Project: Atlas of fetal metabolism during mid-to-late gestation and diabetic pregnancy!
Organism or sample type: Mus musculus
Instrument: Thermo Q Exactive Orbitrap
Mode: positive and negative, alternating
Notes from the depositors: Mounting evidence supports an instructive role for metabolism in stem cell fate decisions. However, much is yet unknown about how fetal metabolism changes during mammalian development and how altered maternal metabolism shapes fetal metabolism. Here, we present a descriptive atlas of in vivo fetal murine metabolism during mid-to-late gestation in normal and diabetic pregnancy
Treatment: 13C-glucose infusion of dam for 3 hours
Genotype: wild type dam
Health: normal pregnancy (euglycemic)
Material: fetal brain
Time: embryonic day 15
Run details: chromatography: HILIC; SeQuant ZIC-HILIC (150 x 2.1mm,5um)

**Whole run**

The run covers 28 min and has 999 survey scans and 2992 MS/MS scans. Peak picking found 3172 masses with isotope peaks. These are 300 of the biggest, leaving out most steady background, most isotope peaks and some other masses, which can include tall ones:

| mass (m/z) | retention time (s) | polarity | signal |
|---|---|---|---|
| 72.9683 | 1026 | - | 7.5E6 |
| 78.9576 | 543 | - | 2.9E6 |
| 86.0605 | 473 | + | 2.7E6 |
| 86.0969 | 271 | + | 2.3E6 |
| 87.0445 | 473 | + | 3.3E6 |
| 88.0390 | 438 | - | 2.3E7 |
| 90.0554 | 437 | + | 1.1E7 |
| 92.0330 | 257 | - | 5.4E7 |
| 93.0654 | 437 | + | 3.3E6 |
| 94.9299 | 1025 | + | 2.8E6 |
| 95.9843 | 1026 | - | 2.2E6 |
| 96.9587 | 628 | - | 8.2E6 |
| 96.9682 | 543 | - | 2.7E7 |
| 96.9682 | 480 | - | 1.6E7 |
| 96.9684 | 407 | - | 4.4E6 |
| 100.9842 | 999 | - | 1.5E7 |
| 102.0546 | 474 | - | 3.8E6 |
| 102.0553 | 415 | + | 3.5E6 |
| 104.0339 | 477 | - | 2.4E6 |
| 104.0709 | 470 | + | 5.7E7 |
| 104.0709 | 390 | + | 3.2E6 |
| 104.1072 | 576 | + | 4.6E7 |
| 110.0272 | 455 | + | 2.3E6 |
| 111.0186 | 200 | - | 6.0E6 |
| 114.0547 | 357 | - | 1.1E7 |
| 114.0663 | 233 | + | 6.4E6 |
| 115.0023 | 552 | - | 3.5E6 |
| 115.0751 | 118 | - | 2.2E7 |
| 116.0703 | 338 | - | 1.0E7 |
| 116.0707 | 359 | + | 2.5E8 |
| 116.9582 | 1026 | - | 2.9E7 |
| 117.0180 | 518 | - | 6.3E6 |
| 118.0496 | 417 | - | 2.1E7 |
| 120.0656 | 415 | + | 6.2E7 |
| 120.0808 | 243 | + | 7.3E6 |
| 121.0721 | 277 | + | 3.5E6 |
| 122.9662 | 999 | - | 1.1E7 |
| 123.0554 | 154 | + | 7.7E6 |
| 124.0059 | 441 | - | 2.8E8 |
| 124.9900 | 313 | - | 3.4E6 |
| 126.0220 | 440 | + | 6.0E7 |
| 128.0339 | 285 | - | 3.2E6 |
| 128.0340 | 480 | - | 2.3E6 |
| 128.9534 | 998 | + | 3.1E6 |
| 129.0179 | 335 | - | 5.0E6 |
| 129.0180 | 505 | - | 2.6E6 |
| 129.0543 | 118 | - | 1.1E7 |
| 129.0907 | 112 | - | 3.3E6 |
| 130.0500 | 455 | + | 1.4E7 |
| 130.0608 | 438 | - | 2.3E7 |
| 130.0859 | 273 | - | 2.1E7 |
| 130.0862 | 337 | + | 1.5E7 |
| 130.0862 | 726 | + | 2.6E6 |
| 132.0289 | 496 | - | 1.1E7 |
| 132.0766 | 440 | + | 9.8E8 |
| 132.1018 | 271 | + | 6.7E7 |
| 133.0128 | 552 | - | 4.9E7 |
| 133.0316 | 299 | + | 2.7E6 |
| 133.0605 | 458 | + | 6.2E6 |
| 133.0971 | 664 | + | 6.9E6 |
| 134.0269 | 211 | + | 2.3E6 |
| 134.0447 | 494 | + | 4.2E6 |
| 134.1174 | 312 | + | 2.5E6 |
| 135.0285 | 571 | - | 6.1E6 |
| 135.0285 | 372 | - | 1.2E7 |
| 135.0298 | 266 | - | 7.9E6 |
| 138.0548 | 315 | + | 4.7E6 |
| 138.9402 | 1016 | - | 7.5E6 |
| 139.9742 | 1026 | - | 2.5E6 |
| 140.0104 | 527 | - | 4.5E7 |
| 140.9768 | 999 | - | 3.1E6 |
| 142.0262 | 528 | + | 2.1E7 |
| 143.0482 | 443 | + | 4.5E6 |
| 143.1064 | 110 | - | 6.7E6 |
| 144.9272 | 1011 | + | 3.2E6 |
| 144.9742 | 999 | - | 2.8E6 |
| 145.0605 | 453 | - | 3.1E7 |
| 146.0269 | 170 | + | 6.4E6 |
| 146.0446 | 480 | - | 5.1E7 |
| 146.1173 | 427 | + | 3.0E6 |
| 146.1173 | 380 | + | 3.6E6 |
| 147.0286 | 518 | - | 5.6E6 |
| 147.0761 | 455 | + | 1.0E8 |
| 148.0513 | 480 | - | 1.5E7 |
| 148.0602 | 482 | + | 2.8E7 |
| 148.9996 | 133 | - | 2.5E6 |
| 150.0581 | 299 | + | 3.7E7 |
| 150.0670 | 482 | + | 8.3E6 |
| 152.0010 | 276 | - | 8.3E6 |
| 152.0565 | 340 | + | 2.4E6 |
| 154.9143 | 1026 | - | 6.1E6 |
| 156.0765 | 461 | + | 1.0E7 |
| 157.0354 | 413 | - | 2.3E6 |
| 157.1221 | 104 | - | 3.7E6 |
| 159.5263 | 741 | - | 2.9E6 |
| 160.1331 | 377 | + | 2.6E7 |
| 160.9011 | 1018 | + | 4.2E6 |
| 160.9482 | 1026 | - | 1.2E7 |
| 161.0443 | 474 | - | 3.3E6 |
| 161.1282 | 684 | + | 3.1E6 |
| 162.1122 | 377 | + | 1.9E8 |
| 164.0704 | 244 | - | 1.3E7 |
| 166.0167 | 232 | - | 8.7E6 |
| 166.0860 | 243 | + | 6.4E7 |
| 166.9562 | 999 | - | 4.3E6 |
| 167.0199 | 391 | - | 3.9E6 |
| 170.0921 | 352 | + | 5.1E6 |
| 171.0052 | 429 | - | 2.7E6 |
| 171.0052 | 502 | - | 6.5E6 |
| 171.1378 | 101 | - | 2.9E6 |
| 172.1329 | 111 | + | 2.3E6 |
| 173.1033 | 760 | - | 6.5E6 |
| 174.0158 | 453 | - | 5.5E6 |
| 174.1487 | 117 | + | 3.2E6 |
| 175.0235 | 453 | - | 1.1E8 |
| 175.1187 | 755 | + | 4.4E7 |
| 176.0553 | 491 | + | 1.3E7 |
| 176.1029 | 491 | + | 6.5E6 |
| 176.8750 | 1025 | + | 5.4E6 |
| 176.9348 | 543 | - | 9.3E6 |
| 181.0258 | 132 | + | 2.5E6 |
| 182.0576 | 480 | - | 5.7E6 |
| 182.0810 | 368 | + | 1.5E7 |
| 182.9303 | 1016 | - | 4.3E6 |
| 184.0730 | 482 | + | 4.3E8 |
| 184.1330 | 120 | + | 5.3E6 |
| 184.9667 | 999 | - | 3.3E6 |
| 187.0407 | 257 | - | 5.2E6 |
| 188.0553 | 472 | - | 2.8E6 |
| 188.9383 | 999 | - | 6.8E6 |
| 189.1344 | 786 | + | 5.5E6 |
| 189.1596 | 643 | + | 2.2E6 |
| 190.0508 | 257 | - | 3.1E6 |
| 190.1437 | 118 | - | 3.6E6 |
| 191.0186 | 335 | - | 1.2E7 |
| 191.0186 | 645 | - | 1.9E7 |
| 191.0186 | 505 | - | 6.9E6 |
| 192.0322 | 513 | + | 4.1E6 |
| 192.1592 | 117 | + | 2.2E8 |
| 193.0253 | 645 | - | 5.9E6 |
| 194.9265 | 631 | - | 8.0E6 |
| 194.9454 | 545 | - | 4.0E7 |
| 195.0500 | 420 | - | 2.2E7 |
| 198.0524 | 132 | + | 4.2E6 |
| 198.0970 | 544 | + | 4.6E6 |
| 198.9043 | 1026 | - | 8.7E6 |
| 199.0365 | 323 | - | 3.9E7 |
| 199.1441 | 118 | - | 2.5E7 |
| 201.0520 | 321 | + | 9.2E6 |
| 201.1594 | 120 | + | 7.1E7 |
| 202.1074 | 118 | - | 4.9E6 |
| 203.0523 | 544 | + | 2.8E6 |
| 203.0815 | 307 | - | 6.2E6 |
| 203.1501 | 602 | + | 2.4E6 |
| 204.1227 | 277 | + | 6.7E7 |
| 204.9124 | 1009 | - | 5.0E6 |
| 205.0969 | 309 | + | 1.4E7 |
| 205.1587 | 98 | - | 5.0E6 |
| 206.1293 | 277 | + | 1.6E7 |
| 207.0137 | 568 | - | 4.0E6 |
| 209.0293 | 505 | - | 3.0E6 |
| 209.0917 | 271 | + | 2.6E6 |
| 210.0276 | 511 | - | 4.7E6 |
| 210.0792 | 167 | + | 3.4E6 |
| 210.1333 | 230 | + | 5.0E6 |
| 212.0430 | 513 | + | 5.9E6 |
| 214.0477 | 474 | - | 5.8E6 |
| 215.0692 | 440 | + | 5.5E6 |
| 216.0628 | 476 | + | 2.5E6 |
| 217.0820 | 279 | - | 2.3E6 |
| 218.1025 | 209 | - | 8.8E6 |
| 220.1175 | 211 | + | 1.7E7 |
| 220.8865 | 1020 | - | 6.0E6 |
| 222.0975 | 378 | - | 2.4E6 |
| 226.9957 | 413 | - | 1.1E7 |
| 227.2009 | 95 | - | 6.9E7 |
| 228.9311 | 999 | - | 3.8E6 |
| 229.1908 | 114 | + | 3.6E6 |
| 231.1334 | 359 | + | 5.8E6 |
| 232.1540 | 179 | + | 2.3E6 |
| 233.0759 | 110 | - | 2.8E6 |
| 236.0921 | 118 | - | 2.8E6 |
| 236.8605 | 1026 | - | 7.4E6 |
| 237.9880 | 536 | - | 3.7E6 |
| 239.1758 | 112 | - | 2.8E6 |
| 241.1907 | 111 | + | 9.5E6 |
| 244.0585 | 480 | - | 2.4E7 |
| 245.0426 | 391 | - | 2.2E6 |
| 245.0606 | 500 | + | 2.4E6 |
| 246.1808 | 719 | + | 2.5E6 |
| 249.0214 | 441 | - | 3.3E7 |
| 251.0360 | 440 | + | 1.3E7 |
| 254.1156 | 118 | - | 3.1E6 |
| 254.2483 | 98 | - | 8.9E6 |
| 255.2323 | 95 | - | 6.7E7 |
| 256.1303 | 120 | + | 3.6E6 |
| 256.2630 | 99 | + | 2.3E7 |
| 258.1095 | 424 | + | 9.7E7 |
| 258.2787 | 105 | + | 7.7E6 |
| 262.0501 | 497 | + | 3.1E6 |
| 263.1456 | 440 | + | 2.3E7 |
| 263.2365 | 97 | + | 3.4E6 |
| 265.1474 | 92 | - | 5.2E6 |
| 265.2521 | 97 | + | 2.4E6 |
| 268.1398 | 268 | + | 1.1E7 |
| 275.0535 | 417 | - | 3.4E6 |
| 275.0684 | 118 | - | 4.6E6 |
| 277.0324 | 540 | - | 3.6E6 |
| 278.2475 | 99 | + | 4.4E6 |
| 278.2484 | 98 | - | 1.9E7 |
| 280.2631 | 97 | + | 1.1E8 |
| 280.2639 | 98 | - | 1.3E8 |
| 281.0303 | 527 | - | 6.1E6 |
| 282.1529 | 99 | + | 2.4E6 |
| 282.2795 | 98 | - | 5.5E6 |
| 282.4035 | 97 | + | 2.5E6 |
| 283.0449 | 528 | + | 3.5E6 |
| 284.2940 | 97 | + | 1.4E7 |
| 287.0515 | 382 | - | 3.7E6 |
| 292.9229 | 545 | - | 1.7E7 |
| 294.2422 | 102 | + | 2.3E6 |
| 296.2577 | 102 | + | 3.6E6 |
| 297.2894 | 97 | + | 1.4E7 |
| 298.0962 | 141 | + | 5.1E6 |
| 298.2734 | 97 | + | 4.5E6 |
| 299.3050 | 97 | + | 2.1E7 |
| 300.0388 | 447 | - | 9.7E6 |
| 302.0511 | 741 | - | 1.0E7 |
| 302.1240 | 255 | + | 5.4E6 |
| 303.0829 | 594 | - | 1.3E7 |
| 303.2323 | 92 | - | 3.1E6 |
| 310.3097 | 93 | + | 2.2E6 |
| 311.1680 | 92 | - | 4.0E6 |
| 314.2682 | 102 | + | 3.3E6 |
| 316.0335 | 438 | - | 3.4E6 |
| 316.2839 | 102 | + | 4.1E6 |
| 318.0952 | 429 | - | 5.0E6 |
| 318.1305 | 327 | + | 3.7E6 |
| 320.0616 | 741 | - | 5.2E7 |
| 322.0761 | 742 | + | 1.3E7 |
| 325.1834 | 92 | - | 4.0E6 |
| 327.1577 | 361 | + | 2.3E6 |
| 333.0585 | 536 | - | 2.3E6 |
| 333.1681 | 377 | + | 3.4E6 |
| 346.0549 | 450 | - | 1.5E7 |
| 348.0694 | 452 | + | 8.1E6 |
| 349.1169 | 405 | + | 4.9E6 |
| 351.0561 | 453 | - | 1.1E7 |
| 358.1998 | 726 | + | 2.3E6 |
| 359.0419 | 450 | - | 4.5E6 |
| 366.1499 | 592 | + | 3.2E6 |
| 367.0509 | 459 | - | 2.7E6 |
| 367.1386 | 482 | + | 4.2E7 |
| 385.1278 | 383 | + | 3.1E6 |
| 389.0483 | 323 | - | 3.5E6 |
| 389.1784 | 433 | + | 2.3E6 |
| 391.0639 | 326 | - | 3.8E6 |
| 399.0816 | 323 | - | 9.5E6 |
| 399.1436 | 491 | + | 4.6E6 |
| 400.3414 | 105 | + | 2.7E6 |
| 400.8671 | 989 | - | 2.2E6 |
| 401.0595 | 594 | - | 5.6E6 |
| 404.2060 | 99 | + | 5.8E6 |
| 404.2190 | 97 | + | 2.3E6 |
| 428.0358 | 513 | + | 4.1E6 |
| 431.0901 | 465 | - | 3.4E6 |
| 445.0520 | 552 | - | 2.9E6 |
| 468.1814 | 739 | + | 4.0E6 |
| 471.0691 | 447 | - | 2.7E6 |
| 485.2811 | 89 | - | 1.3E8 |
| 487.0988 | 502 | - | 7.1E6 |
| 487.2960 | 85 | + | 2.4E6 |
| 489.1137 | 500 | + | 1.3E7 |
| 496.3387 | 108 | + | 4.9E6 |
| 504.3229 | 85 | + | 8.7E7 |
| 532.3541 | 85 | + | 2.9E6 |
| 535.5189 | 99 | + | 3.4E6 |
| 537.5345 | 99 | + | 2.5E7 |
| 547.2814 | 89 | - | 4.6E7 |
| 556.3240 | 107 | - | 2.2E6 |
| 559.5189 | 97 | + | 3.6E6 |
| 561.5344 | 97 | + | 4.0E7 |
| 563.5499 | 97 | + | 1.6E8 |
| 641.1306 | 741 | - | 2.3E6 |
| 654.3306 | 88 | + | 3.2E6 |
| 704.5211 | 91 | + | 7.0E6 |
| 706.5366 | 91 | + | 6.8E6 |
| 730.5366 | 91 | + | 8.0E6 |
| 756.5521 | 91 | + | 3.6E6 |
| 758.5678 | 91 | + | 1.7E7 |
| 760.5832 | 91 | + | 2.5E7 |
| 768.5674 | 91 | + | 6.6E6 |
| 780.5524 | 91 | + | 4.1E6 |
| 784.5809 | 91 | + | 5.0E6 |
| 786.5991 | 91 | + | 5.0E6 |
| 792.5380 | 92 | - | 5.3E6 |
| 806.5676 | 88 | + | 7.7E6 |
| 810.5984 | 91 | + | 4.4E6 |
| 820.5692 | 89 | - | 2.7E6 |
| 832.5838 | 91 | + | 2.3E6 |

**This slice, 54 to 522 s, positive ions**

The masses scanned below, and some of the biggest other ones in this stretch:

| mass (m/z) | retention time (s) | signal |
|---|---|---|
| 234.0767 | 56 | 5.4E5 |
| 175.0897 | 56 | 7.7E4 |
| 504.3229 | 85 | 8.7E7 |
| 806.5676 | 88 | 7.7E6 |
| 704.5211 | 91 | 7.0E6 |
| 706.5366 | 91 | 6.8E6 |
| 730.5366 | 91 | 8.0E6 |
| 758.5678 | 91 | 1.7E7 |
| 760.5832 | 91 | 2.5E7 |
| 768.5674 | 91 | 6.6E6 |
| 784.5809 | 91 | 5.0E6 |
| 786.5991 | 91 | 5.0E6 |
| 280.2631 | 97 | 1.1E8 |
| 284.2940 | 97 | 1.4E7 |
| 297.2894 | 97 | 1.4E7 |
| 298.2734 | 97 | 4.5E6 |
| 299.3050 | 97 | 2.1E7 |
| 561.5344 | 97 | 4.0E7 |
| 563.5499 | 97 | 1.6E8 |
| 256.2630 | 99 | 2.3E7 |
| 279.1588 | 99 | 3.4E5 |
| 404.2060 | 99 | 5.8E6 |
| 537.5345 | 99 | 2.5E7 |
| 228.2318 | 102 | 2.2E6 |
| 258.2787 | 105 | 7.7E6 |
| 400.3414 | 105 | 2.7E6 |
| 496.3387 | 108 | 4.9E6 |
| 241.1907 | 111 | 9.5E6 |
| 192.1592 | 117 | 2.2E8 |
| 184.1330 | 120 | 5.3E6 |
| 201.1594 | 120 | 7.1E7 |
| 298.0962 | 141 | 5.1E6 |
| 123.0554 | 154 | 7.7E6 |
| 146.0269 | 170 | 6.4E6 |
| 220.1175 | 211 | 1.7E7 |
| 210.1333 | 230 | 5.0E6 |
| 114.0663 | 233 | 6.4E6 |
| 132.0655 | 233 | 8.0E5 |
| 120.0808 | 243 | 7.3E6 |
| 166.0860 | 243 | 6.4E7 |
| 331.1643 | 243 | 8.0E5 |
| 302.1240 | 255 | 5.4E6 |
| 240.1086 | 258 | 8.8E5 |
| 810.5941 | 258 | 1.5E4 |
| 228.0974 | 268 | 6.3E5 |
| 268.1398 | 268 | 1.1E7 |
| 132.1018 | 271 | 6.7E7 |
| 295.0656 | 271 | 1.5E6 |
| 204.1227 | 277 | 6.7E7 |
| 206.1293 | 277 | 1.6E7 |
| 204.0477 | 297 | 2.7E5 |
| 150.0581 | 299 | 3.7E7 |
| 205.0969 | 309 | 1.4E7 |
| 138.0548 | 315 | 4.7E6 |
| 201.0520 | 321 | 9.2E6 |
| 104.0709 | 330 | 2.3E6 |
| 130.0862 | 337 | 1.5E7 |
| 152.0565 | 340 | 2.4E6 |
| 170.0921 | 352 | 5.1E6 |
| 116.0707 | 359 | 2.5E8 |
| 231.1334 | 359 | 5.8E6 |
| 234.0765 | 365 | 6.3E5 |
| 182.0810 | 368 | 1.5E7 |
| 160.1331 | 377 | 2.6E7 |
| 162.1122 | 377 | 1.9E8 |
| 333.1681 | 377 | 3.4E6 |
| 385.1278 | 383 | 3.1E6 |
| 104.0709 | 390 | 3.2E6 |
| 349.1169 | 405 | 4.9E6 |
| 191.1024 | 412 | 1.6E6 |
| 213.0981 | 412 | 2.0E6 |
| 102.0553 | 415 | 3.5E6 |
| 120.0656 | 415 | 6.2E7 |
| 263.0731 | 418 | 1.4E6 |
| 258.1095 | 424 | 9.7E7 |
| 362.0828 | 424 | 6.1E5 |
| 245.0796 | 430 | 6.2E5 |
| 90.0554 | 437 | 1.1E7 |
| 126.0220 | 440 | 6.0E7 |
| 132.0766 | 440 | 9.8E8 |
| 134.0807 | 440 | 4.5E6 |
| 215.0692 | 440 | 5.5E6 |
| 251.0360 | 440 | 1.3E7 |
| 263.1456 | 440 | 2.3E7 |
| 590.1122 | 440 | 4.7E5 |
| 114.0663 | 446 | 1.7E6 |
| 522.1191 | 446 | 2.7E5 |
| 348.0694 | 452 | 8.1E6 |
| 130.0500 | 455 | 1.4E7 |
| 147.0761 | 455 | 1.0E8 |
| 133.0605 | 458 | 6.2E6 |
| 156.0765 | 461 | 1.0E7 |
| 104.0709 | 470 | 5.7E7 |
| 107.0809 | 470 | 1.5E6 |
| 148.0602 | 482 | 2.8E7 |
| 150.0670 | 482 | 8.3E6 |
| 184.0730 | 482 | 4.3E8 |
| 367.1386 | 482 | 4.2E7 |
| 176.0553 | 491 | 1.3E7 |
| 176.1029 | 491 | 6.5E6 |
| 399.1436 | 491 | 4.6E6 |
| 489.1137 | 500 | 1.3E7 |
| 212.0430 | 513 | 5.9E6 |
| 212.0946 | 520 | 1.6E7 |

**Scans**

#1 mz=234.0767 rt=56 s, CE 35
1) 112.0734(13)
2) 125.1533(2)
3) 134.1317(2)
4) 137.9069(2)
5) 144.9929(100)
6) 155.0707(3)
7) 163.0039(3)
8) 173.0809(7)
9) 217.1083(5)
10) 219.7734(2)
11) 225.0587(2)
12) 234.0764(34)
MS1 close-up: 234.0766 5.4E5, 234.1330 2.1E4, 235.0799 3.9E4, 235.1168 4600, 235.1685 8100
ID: [M+Na]+ of C7H17NO4S; best candidate, uncertain: C[N+](C)(CCO)CCCS(=O)(=O)[O-]. Likely class: Organic sulfonic acids and derivatives.
Chance of each structure for C7H17NO4S [M+Na]+:
0.59 C[N+](C)(CCO)CCCS(=O)(=O)[O-]
0.41 none of these
Peak assignments:
112.0734 C4H11NNaO+
144.9929 C3H6NaO3S+ loss of C4H11NO
234.0764 C7H17NNaO4S+ (precursor)

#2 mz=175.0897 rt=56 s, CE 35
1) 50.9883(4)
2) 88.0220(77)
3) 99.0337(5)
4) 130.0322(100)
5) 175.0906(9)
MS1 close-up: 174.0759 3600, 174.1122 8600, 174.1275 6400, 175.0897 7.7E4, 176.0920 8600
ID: C7H15N2OS+; most likely C7H14N2OS as [M+H]+. No structure assigned.
Peak assignments:
88.0220 C3H6NS+ loss of C4H9NO
130.0322 C5H8NOS+ loss of C2H7N
175.0906 C7H15N2OS+ (precursor)

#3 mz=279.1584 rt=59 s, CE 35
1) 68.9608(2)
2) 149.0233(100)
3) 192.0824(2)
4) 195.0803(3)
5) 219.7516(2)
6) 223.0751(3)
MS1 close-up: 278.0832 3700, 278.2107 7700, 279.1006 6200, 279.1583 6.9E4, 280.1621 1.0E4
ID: C16H23O4+; most likely C16H22O4 as [M+H]+. No structure assigned.
Chance of each structure for C16H22O4 [M+H]+:
0.29 Diisobutyl phthalate, CC(C)COC(=O)c1ccccc1C(=O)OCC(C)C
0.06 Dibutyl phthalate, CCCCOC(=O)c1ccccc1C(=O)OCCCC
0.03 MEHP, CCCCC(CC)COC(=O)c1ccccc1C(=O)O
0.62 none of these
Peak assignments:
149.0233 C8H5O3+

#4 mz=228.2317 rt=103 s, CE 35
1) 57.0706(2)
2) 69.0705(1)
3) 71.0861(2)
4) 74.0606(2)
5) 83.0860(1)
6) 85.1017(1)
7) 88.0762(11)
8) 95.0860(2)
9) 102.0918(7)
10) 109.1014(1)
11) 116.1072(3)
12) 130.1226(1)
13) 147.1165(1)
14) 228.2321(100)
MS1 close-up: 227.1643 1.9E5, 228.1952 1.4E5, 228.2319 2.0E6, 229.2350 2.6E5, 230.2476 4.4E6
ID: Tetradecanamide, CCCCCCCCCCCCCC(N)=O or a close isomer (C14H29NO, [M+H]+).
Peak assignments:
57.0706 C4H9+
69.0705 C5H9+
71.0861 C5H11+
74.0606 C3H8NO+
83.0860 C6H11+
85.1017 C6H13+
88.0762 C4H10NO+
95.0860 C7H11+
102.0918 C5H12NO+
109.1014 C8H13+
116.1072 C6H14NO+
130.1226 C7H16NO+ loss of C7H14
228.2321 C14H30NO+ (precursor)

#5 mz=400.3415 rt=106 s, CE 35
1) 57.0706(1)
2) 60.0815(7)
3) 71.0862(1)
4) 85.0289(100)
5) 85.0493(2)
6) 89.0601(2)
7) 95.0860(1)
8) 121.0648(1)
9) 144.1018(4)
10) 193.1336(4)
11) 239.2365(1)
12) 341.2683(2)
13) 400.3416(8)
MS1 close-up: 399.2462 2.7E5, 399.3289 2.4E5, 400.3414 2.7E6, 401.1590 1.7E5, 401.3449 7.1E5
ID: The ion is C23H46NO4+.
Peak assignments:
60.0815 C3H10N+
85.0289 C4H5O2+
400.3416 C23H46NO4+ (precursor)

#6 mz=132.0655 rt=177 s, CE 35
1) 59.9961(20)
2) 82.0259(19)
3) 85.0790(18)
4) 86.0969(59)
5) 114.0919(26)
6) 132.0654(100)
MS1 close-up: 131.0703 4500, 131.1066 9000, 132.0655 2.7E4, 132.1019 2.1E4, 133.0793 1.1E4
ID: Ion formula probably C5H10NO3+. Some main peaks are unassigned, so the spectrum may be mixed.

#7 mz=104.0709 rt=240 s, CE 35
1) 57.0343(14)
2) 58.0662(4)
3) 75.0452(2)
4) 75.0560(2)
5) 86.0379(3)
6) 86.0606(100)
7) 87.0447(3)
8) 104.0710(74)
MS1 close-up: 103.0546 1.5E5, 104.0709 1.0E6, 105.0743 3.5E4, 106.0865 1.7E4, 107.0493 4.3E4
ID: Neutral formula C4H9NO2 ([M+H]+); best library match 3-aminoisobutanoic acid, SMILES CC(CN)C(=O)O.
Peak assignments:
57.0343 C3H5O+ loss of CH5NO
86.0606 C4H8NO+ loss of H2O
87.0447 C4H7O2+ loss of NH3
104.0710 C4H10NO2+ (precursor)

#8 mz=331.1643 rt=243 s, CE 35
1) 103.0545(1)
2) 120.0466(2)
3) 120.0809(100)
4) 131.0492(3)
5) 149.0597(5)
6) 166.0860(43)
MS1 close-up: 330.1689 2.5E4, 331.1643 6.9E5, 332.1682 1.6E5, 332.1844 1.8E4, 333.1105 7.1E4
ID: The ion is C18H23N2O4+.
Peak assignments:
120.0809 C8H10N+
149.0597 C9H9O2+
166.0860 C9H12NO2+

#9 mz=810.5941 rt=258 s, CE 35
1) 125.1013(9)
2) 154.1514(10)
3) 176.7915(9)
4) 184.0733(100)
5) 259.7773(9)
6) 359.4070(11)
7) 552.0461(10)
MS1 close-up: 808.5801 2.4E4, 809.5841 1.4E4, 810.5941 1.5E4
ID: Probably PC 38:4, C46H84NO8P, as [M+H]+. A better scan would help confirm this.
Peak assignments:
184.0733 C5H15NO4P+

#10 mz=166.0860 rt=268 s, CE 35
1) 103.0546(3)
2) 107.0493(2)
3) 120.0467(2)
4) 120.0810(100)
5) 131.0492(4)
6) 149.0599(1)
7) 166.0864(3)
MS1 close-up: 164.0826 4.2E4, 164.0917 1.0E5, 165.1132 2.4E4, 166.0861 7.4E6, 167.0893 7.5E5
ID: Neutral formula C9H11NO2 ([M+H]+); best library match Phenylalanine, SMILES C(N)(Cc1ccccc1)C(=O)O.
Peak assignments:
103.0546 C8H7+ loss of CH5NO2
107.0493 C7H7O+ loss of C2H5NO
120.0810 C8H10N+ loss of CH2O2
131.0492 C9H7O+ loss of H2O + NH3
149.0599 C9H9O2+ loss of NH3
166.0864 C9H12NO2+ (precursor)

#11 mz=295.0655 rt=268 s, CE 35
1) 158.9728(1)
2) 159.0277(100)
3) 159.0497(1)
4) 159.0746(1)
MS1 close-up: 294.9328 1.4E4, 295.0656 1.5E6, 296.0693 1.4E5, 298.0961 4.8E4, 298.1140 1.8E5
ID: Likely Hypoxanthine, Oc1ncnc2nc[nH]c12 (C5H4N4O, [2M+Na]+). Another ion of the same compound would help confirm this.
Peak assignments:
159.0277 C5H4N4NaO+

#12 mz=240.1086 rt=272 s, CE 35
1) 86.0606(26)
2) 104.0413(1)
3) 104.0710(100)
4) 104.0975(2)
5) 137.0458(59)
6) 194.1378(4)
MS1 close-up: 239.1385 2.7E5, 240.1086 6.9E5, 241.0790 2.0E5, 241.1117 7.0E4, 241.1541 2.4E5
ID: C9H14N5O3+; most likely C9H13N5O3 as [M+H]+. No structure assigned.
Peak assignments:
86.0606 C4H8NO+
104.0710 C4H10NO2+
137.0458 C5H5N4O+

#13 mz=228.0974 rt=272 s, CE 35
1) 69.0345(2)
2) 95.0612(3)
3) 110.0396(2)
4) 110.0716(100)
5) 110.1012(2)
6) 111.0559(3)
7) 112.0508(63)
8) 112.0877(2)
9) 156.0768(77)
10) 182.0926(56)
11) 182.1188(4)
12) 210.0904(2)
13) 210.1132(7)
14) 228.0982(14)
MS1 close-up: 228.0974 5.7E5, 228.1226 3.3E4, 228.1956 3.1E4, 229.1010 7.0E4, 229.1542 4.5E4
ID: C9H14N3O4+; most likely C9H13N3O4 as [M+H]+. No structure assigned. Likely class: Pyrimidine nucleosides.
Chance of each structure for C9H13N3O4 [M+H]+:
0.37 Deoxycytidine, N=c1ccn(C2CC(O)C(CO)O2)c(O)n1
0.04 Nc1ccn(C2COC(CO)CO2)c(=O)n1
0.59 none of these
Peak assignments:
110.0716 C5H8N3+
112.0508 C4H6N3O+
156.0768 C6H10N3O2+ loss of C3H4O2
182.0926 C8H12N3O2+ loss of CH2O2
228.0982 C9H14N3O4+ (precursor)

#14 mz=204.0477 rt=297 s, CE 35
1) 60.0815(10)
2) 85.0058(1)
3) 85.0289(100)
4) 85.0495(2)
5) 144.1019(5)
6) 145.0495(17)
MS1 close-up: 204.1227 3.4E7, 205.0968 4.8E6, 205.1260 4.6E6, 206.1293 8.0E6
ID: No formula scored well. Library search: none. The spectrum may be mixed.

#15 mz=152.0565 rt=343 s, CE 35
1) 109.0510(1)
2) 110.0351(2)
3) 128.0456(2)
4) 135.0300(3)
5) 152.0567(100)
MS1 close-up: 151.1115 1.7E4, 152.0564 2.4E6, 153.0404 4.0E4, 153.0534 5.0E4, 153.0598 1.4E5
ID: The ion is C5H6N5O+. Likely class: Imidazopyrimidines.
Peak assignments:
109.0510 C4H5N4+ loss of HNCO
110.0351 C4H4N3O+ loss of CH2N2
135.0300 C5H3N4O+ loss of NH3
152.0567 C5H6N5O+ (precursor)

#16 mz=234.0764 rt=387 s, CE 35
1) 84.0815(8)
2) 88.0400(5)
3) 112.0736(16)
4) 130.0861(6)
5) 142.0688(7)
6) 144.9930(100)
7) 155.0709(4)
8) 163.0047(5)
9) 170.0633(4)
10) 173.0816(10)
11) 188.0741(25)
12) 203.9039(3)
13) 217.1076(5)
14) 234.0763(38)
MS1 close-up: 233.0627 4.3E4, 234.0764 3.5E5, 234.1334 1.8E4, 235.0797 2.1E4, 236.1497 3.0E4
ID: [M+Na]+ of C7H17NO4S; best candidate, uncertain: C[N+](C)(CCO)CCCS(=O)(=O)[O-].
Chance of each structure for C7H17NO4S [M+Na]+:
0.55 C[N+](C)(CCO)CCCS(=O)(=O)[O-]
0.45 none of these
Peak assignments:
84.0815 C5H10N+
88.0400 C3H6NO2+
112.0736 C4H11NNaO+
130.0861 C6H12NO2+
142.0688 C7H12NS+
144.9930 C3H6NaO3S+ loss of C4H11NO
234.0763 C7H17NNaO4S+ (precursor)

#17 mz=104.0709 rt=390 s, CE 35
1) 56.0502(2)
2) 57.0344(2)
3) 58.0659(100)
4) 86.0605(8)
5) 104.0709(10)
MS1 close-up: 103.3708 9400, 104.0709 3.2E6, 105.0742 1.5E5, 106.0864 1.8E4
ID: Likely 3-aminoisobutanoic acid, CC(CN)C(=O)O (C4H9NO2, [M+H]+).
Chance of each structure for C4H9NO2 [M+H]+:
0.70 3-aminoisobutanoic acid, CC(CN)C(=O)O
0.30 none of these
Peak assignments:
58.0659 C3H8N+ loss of CH2O2
86.0605 C4H8NO+ loss of H2O
104.0709 C4H10NO2+ (precursor)

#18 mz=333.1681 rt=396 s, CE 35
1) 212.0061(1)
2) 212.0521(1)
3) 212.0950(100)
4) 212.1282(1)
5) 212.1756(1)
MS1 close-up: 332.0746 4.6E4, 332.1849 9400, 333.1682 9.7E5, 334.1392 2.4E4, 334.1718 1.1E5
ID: Ranked ion formulas (unconfirmed): C13H26N4O4P+, score 0.16. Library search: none.

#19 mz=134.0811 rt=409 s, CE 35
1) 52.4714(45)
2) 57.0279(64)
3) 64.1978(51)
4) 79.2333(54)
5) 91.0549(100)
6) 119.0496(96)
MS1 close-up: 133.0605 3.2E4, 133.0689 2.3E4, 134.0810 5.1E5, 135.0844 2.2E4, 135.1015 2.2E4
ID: Ion formula probably C5H12NO3+. Some main peaks are unassigned, so the spectrum may be mixed.

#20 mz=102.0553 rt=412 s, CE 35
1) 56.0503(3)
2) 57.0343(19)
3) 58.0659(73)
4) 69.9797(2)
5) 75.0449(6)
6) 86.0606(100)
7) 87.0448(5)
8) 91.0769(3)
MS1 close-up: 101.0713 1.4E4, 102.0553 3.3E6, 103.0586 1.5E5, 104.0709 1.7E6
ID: The ion is C4H8NO2+.

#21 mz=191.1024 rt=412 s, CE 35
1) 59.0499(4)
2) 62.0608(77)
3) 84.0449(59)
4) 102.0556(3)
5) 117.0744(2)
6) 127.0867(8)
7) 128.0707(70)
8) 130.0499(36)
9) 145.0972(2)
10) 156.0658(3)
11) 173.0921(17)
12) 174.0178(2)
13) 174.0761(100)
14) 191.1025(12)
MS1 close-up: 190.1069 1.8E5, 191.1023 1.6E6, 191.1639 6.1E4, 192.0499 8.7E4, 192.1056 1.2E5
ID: [M+H]+ of C7H14N2O4; best candidate, uncertain: n5-(2-hydroxyethyl)-l-glutamine, NC(CCC(=O)NCCO)C(=O)O.
Chance of each structure for C7H14N2O4 [M+H]+:
0.65 n5-(2-hydroxyethyl)-l-glutamine, NC(CCC(=O)NCCO)C(=O)O
0.12 2-amino-5-(2-aminoethoxy)-5-oxopentanoic acid, NCCOC(=O)CCC(N)C(=O)O
0.23 none of these
Peak assignments:
62.0608 C2H8NO+
84.0449 C4H6NO+
127.0867 C6H11N2O+ loss of CH2O2 + H2O
128.0707 C6H10NO2+ loss of CH5NO2
130.0499 C5H8NO3+ loss of C2H7NO
173.0921 C7H13N2O3+ loss of H2O
174.0761 C7H12NO4+ loss of NH3
191.1025 C7H15N2O4+ (precursor)

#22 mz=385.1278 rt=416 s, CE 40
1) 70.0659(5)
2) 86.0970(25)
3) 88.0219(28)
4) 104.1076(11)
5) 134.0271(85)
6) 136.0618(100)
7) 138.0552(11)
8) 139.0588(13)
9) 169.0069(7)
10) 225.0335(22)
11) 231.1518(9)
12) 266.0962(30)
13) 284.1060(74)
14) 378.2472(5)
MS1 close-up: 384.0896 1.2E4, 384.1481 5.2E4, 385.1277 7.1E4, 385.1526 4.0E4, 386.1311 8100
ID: [M+H]+ of C14H20N6O5S; best candidate, uncertain: S-adenosylhomocysteine, Nc1ncnc2c1ncn2C1OC(CSCCC(N)C(=O)O)C(O)C1O.
Chance of each structure for C14H20N6O5S [M+H]+:
0.60 S-adenosylhomocysteine, Nc1ncnc2c1ncn2C1OC(CSCCC(N)C(=O)O)C(O)C1O
0.19 Nc1ccnc2c1nnn2C1OC(CSCCC(N)C(=O)O)C(O)C1O
0.03 Nc1ncnc2c1N=NC2C1OC(CSCCC(N)C(=O)O)C(O)C1O
0.18 none of these
Peak assignments:
70.0659 C4H8N+
86.0970 C5H12N+
88.0219 C3H6NS+
104.1076 C5H14NO+
134.0271 C4H8NO2S+
136.0618 C5H6N5+
138.0552 C7H8NO2+
169.0069 C6H5N2O2S+
225.0335 C9H9N2O3S+
266.0962 C12H16N3O2S+
284.1060 C12H18N3O3S+

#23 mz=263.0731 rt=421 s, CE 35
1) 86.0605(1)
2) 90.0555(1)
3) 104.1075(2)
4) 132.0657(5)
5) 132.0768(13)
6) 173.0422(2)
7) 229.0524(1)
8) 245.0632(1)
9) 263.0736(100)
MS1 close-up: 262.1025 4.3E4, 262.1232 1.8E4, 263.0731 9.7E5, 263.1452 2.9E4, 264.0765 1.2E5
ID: Ion formula probably C8H16NaO8+. A better scan would help confirm this.

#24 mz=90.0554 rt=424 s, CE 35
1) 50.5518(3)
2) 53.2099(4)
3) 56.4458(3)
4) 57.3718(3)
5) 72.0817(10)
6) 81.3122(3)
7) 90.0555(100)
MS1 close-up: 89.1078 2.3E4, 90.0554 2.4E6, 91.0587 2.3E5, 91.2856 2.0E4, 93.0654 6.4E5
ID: The ion is C3H8NO2+. A better scan would help confirm this.

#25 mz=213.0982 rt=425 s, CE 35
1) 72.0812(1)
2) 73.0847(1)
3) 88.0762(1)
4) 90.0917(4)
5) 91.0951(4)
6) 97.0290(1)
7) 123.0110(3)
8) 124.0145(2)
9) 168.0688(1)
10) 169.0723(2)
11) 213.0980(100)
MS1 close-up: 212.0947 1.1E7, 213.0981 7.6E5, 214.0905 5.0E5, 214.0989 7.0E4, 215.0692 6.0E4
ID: The ion is C7H18NO4S+. Likely class: Organic sulfonic acids and derivatives. The selected precursor is its M+1 isotope peak.

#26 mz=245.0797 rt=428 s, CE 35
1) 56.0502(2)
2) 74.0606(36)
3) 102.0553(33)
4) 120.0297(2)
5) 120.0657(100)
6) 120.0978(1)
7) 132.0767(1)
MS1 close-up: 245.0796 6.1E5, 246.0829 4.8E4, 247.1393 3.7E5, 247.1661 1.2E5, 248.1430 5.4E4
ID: By mass alone: 120.0657 C4H10NO3+, 102.0553 C4H8NO2+, 74.0606 C3H8NO+. Ranked ion formulas (unconfirmed): C6H17N2O6S+, score 0.11. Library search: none.

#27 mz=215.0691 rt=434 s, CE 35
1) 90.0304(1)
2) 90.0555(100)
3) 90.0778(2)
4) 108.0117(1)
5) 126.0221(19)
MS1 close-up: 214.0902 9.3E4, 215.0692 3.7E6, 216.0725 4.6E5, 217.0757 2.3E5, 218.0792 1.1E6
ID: Ranked ion formulas (unconfirmed): C5H15N2O5S+, score 0.82. If right, neutral C5H14N2O5S, [M+H]+. Assuming C5H15N2O5S+: fragments: 126.0221 C2H8NO3S+, 90.0555 C3H8NO2+. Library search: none.

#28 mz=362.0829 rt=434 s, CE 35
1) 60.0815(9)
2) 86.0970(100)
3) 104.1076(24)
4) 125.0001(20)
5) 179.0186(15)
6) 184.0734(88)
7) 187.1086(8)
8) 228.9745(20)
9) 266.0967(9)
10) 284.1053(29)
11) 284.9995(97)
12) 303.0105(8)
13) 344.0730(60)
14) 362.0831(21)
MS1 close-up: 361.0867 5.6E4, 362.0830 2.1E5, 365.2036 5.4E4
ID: Precursor loses H2O to 344.0730. By mass alone: 104.1076 C5H14NO+, 86.0970 C5H12N+, 60.0815 C3H10N+. Ranked ion formulas (unconfirmed): C13H20N3O5S2+, score 0.18. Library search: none.

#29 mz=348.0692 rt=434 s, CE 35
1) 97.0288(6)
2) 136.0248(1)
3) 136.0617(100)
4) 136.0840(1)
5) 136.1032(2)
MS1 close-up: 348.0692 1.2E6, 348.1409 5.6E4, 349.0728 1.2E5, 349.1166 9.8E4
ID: Likely adenosine 5'-monophosphate, Nc1ncnc2c1ncn2C1OC(COP(=O)(O)O)C(O)C1O (C10H14N5O7P, [M+H]+).
Chance of each structure for C10H14N5O7P [M+H]+:
0.78 adenosine 5'-monophosphate, Nc1ncnc2c1ncn2C1OC(COP(=O)(O)O)C(O)C1O
0.04 2'-Adenylic acid, Nc1ncnc2c1ncn2C1OC(CO)C(O)C1OP(=O)(O)O
0.18 none of these
Peak assignments:
97.0288 C5H5O2+
136.0617 C5H6N5+ protonated adenine

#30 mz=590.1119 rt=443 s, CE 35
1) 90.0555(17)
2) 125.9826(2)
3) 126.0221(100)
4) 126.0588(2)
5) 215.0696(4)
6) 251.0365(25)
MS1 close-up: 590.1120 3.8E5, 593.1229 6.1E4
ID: By mass alone: 90.0555 C3H8NO2+. Ranked ion formulas (unconfirmed): C18H30N3O15P2+, score 0.47. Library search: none.

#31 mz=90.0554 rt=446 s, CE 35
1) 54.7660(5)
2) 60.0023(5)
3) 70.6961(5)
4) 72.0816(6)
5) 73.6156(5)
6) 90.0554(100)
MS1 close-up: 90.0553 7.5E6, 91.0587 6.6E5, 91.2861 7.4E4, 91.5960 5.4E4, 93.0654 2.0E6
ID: The ion is C3H8NO2+. Possibly formed in the source.

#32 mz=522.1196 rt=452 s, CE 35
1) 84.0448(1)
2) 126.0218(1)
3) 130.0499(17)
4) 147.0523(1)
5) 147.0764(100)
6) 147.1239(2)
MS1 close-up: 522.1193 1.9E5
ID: By mass alone: 147.0764 C5H11N2O3+, 130.0499 C5H8NO3+. No formula scored well. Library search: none.

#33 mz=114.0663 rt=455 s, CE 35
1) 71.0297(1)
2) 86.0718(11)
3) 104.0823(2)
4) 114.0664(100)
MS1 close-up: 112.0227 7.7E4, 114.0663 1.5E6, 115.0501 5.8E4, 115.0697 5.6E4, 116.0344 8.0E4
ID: [M+H]+ of C4H7N3O; best candidate, uncertain: Creatinine, CN1CC(=O)NC1=N.
Chance of each structure:
0.53 Creatinine, CN1CC(=O)NC1=N as [M+H]+
0.12 Creatine, CN(CC(=O)O)C(=N)N as [M+H-H2O]+
0.35 none of these
Peak assignments:
86.0718 C3H8N3+ loss of CO
114.0664 C4H8N3O+ (precursor)

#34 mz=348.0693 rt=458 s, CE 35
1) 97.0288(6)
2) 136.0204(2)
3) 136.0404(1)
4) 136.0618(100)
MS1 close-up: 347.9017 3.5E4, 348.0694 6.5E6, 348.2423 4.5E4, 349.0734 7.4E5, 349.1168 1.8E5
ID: C10H15N5O7P+; most likely C10H14N5O7P as [M+H]+. No structure assigned.
Chance of each structure for C10H14N5O7P [M+H]+:
0.44 adenosine 5'-monophosphate, Nc1ncnc2c1ncn2C1OC(COP(=O)(O)O)C(O)C1O
0.08 2'-Adenylic acid, Nc1ncnc2c1ncn2C1OC(CO)C(O)C1OP(=O)(O)O
0.03 Alpha-adenosine monophosphate, Nc1ncnc2ncn(C3OC(COP(=O)(O)O)C(O)C3O)c12
0.45 none of these
Peak assignments:
97.0288 C5H5O2+
136.0618 C5H6N5+

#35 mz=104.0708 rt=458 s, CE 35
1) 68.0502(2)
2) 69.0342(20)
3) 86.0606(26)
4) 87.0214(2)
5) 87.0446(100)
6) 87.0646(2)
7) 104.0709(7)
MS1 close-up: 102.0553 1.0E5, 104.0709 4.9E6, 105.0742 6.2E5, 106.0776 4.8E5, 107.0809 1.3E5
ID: Likely gamma-Aminobutyric acid, NCCCC(=O)O (C4H9NO2, [M+H]+).
Chance of each structure for C4H9NO2 [M+H]+:
0.75 gamma-Aminobutyric acid, NCCCC(=O)O
0.25 none of these
Peak assignments:
69.0342 C4H5O+ loss of H2O + NH3
86.0606 C4H8NO+ loss of H2O
87.0446 C4H7O2+ loss of NH3
104.0709 C4H10NO2+ (precursor)

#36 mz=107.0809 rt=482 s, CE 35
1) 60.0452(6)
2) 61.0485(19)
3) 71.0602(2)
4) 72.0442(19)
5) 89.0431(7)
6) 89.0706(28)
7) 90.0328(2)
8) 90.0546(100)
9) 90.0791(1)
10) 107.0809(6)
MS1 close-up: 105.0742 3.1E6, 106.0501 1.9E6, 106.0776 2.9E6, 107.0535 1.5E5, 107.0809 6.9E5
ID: C3H11N2O2+; most likely C3H10N2O2 as [M+H]+. No structure assigned.
Chance of each structure for C3H10N2O2 [M+H]+:
0.18 2,3-diaminopropane-1,1-diol, NCC(N)C(O)O
0.13 1,2-diaminopropane-1,3-diol, NC(O)C(N)CO
0.09 1,3-diaminopropane-2,2-diol, NCC(O)(O)CN
0.06 2,2-diaminopropane-1,1-diol, CC(N)(N)C(O)O
0.05 2,2-diaminopropane-1,3-diol, NC(N)(CO)CO
0.49 none of these
Peak assignments:
60.0452 C2H6NO+ loss of CH5NO
72.0442 C3H6NO+ loss of H2O + NH3
89.0706 C3H9N2O+ loss of H2O
90.0546 C3H8NO2+ loss of NH3
107.0809 C3H11N2O2+ (precursor)

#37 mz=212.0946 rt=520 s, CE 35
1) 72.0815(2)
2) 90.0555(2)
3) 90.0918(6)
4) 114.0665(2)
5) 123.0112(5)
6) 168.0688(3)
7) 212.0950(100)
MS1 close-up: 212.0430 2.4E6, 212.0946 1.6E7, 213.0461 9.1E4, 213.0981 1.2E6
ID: The ion is C7H18NO4S+.
Peak assignments:
72.0815 C4H10N+
90.0555 C3H8NO2+
90.0918 C4H12NO+
123.0112 C3H7O3S+ loss of C4H11NO
168.0688 C5H14NO3S+ loss of C2H4O
212.0950 C7H18NO4S+ (precursor)

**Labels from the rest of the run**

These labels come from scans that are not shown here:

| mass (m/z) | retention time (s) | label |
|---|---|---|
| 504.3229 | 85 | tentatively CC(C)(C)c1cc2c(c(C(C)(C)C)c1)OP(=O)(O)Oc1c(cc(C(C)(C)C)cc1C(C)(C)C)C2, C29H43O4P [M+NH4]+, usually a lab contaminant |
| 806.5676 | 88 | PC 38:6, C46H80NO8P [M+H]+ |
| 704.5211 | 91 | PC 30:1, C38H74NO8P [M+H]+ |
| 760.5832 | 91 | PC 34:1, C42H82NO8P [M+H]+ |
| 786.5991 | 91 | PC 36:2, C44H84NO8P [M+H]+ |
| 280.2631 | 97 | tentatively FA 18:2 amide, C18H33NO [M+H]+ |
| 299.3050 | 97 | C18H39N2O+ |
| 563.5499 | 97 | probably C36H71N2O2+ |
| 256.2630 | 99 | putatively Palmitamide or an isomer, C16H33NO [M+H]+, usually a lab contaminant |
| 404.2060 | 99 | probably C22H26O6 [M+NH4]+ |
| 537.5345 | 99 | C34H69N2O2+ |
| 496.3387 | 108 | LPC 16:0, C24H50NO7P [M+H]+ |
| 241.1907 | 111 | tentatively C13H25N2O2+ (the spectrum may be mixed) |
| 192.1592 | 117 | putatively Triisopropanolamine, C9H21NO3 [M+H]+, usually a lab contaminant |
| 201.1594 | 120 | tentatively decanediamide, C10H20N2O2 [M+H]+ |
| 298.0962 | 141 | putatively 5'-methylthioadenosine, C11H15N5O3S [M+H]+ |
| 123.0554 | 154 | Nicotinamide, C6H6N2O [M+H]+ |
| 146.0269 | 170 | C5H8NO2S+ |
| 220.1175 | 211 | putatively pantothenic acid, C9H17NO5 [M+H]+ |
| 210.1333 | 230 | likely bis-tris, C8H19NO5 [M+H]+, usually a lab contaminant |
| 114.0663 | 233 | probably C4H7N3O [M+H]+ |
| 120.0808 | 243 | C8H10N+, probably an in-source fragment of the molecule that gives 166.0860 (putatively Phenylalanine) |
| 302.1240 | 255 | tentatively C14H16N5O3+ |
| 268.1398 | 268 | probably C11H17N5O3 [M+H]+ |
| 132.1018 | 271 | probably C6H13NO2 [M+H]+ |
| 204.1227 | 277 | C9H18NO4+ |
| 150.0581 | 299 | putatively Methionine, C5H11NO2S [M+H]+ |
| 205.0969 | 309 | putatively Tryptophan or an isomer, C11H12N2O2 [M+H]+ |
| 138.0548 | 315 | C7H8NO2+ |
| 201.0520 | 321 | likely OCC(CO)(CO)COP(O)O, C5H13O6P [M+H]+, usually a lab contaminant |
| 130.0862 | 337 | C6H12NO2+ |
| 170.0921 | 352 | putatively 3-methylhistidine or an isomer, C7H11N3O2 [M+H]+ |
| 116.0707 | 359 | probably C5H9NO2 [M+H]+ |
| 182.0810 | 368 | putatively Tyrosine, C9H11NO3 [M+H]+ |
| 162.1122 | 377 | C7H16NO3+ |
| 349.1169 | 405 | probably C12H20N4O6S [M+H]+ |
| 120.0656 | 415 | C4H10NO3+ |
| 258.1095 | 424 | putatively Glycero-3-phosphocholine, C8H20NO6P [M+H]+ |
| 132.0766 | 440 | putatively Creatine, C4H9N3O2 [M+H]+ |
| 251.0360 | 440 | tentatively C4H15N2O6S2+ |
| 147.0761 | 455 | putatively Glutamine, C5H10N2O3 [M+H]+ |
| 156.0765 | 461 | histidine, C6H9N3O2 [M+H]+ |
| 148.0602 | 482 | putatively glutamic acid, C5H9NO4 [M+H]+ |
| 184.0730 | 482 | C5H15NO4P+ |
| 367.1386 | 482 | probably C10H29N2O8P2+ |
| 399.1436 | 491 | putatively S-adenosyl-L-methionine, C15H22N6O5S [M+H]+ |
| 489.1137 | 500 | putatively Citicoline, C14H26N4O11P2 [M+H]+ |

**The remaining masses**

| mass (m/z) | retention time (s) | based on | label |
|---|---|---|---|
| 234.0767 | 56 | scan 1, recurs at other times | tentatively C[N+](C)(CCO)CCCS(=O)(=O)[O-], C7H17NO4S [M+Na]+, usually a lab contaminant (perhaps background, or a peak's tail) |
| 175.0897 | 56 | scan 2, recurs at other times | probably C7H14N2OS [M+H]+ (perhaps background, or a peak's tail) |
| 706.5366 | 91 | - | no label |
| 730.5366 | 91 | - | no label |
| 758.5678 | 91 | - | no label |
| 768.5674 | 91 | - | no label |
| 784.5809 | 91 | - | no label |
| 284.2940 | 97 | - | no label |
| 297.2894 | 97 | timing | probably [M+NH4]+ of the molecule that gives 280.2631 (tentatively FA 18:2 amide) |
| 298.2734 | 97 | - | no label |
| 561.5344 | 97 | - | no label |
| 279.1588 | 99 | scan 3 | probably C16H22O4 [M+H]+ |
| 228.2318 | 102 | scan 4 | Tetradecanamide or an isomer, C14H29NO [M+H]+, usually a lab contaminant |
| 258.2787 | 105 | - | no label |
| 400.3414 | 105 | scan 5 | C23H46NO4+ |
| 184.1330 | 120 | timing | probably [M+H-NH3]+ of the molecule that gives 201.1594 (tentatively decanediamide) |
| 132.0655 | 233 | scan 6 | tentatively C5H10NO3+ (the spectrum may be mixed) |
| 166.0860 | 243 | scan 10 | putatively Phenylalanine, C9H11NO2 [M+H]+ |
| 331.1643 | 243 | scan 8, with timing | probably [2M+H]+ of the molecule that gives 166.0860 (putatively Phenylalanine) |
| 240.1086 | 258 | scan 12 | probably C9H13N5O3 [M+H]+ |
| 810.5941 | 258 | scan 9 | likely PC 38:4, C46H84NO8P [M+H]+ |
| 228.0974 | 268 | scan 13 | probably C9H13N3O4 [M+H]+ |
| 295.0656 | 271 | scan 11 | likely Hypoxanthine, C5H4N4O [2M+Na]+ |
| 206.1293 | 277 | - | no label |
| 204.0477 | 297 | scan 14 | no label |
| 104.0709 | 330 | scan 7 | putatively 3-aminoisobutanoic acid, C4H9NO2 [M+H]+ |
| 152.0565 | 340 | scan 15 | C5H6N5O+ |
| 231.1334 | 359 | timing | probably [2M+H]+ of the molecule that gives 116.0707 (C5H9NO2) |
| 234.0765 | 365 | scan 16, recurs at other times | tentatively C[N+](C)(CCO)CCCS(=O)(=O)[O-], C7H17NO4S [M+Na]+, usually a lab contaminant (perhaps background, or a peak's tail) |
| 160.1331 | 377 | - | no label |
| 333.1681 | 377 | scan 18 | no label |
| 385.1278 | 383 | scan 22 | tentatively S-adenosylhomocysteine, C14H20N6O5S [M+H]+ |
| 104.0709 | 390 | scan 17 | likely 3-aminoisobutanoic acid, C4H9NO2 [M+H]+ |
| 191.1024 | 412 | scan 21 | tentatively n5-(2-hydroxyethyl)-l-glutamine, C7H14N2O4 [M+H]+ |
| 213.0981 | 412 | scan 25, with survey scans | probably an isotope peak of 212.0947 |
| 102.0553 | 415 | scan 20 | probably C4H8NO2+ |
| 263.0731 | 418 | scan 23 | tentatively C8H16NaO8+ |
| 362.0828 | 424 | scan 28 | no label |
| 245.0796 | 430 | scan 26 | no label |
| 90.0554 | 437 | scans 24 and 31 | probably C3H8NO2+ |
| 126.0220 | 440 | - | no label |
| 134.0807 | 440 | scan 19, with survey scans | probably an isotope peak of 132.0766, and not the ion that its scan alone suggests |
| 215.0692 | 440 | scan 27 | no label |
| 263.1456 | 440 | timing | probably [2M+H]+ of the molecule that gives 132.0766 (putatively Creatine) |
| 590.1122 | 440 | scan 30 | no label |
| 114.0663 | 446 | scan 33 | tentatively Creatinine, C4H7N3O [M+H]+ |
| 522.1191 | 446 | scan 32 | no label |
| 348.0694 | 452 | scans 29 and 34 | likely adenosine 5'-monophosphate, C10H14N5O7P [M+H]+ |
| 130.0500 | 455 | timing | probably [M+H-NH3]+ of the molecule that gives 147.0761 (putatively Glutamine) |
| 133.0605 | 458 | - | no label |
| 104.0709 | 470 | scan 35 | likely gamma-Aminobutyric acid, C4H9NO2 [M+H]+ |
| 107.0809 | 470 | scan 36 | probably C3H10N2O2 [M+H]+ |
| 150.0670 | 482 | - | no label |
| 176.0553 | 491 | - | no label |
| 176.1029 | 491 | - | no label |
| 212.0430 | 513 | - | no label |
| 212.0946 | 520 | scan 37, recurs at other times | C7H18NO4S+ (perhaps background, or a peak's tail) |

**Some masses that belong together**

- At 97 s, 2 masses probably come from one molecule, tentatively FA 18:2 amide (C18H33NO): 280.2631 [M+H]+ and 297.2894 [M+NH4]+.
- At 120 s, 2 masses probably come from one molecule, tentatively decanediamide (C10H20N2O2): 201.1594 [M+H]+ and 184.1330 [M+H-NH3]+.
- At 243 s, 3 masses probably come from one molecule, putatively Phenylalanine (C9H11NO2): 166.0860 [M+H]+, 331.1643 [2M+H]+ and 120.0808 fragment.
- At 359 s, 2 masses probably come from one molecule, C5H9NO2: 116.0707 [M+H]+ and 231.1334 [2M+H]+.
- At 440 s, 2 masses probably come from one molecule, putatively Creatine (C4H9N3O2): 132.0766 [M+H]+ and 263.1456 [2M+H]+.
- At 455 s, 2 masses probably come from one molecule, putatively Glutamine (C5H10N2O3): 147.0761 [M+H]+ and 130.0500 [M+H-NH3]+.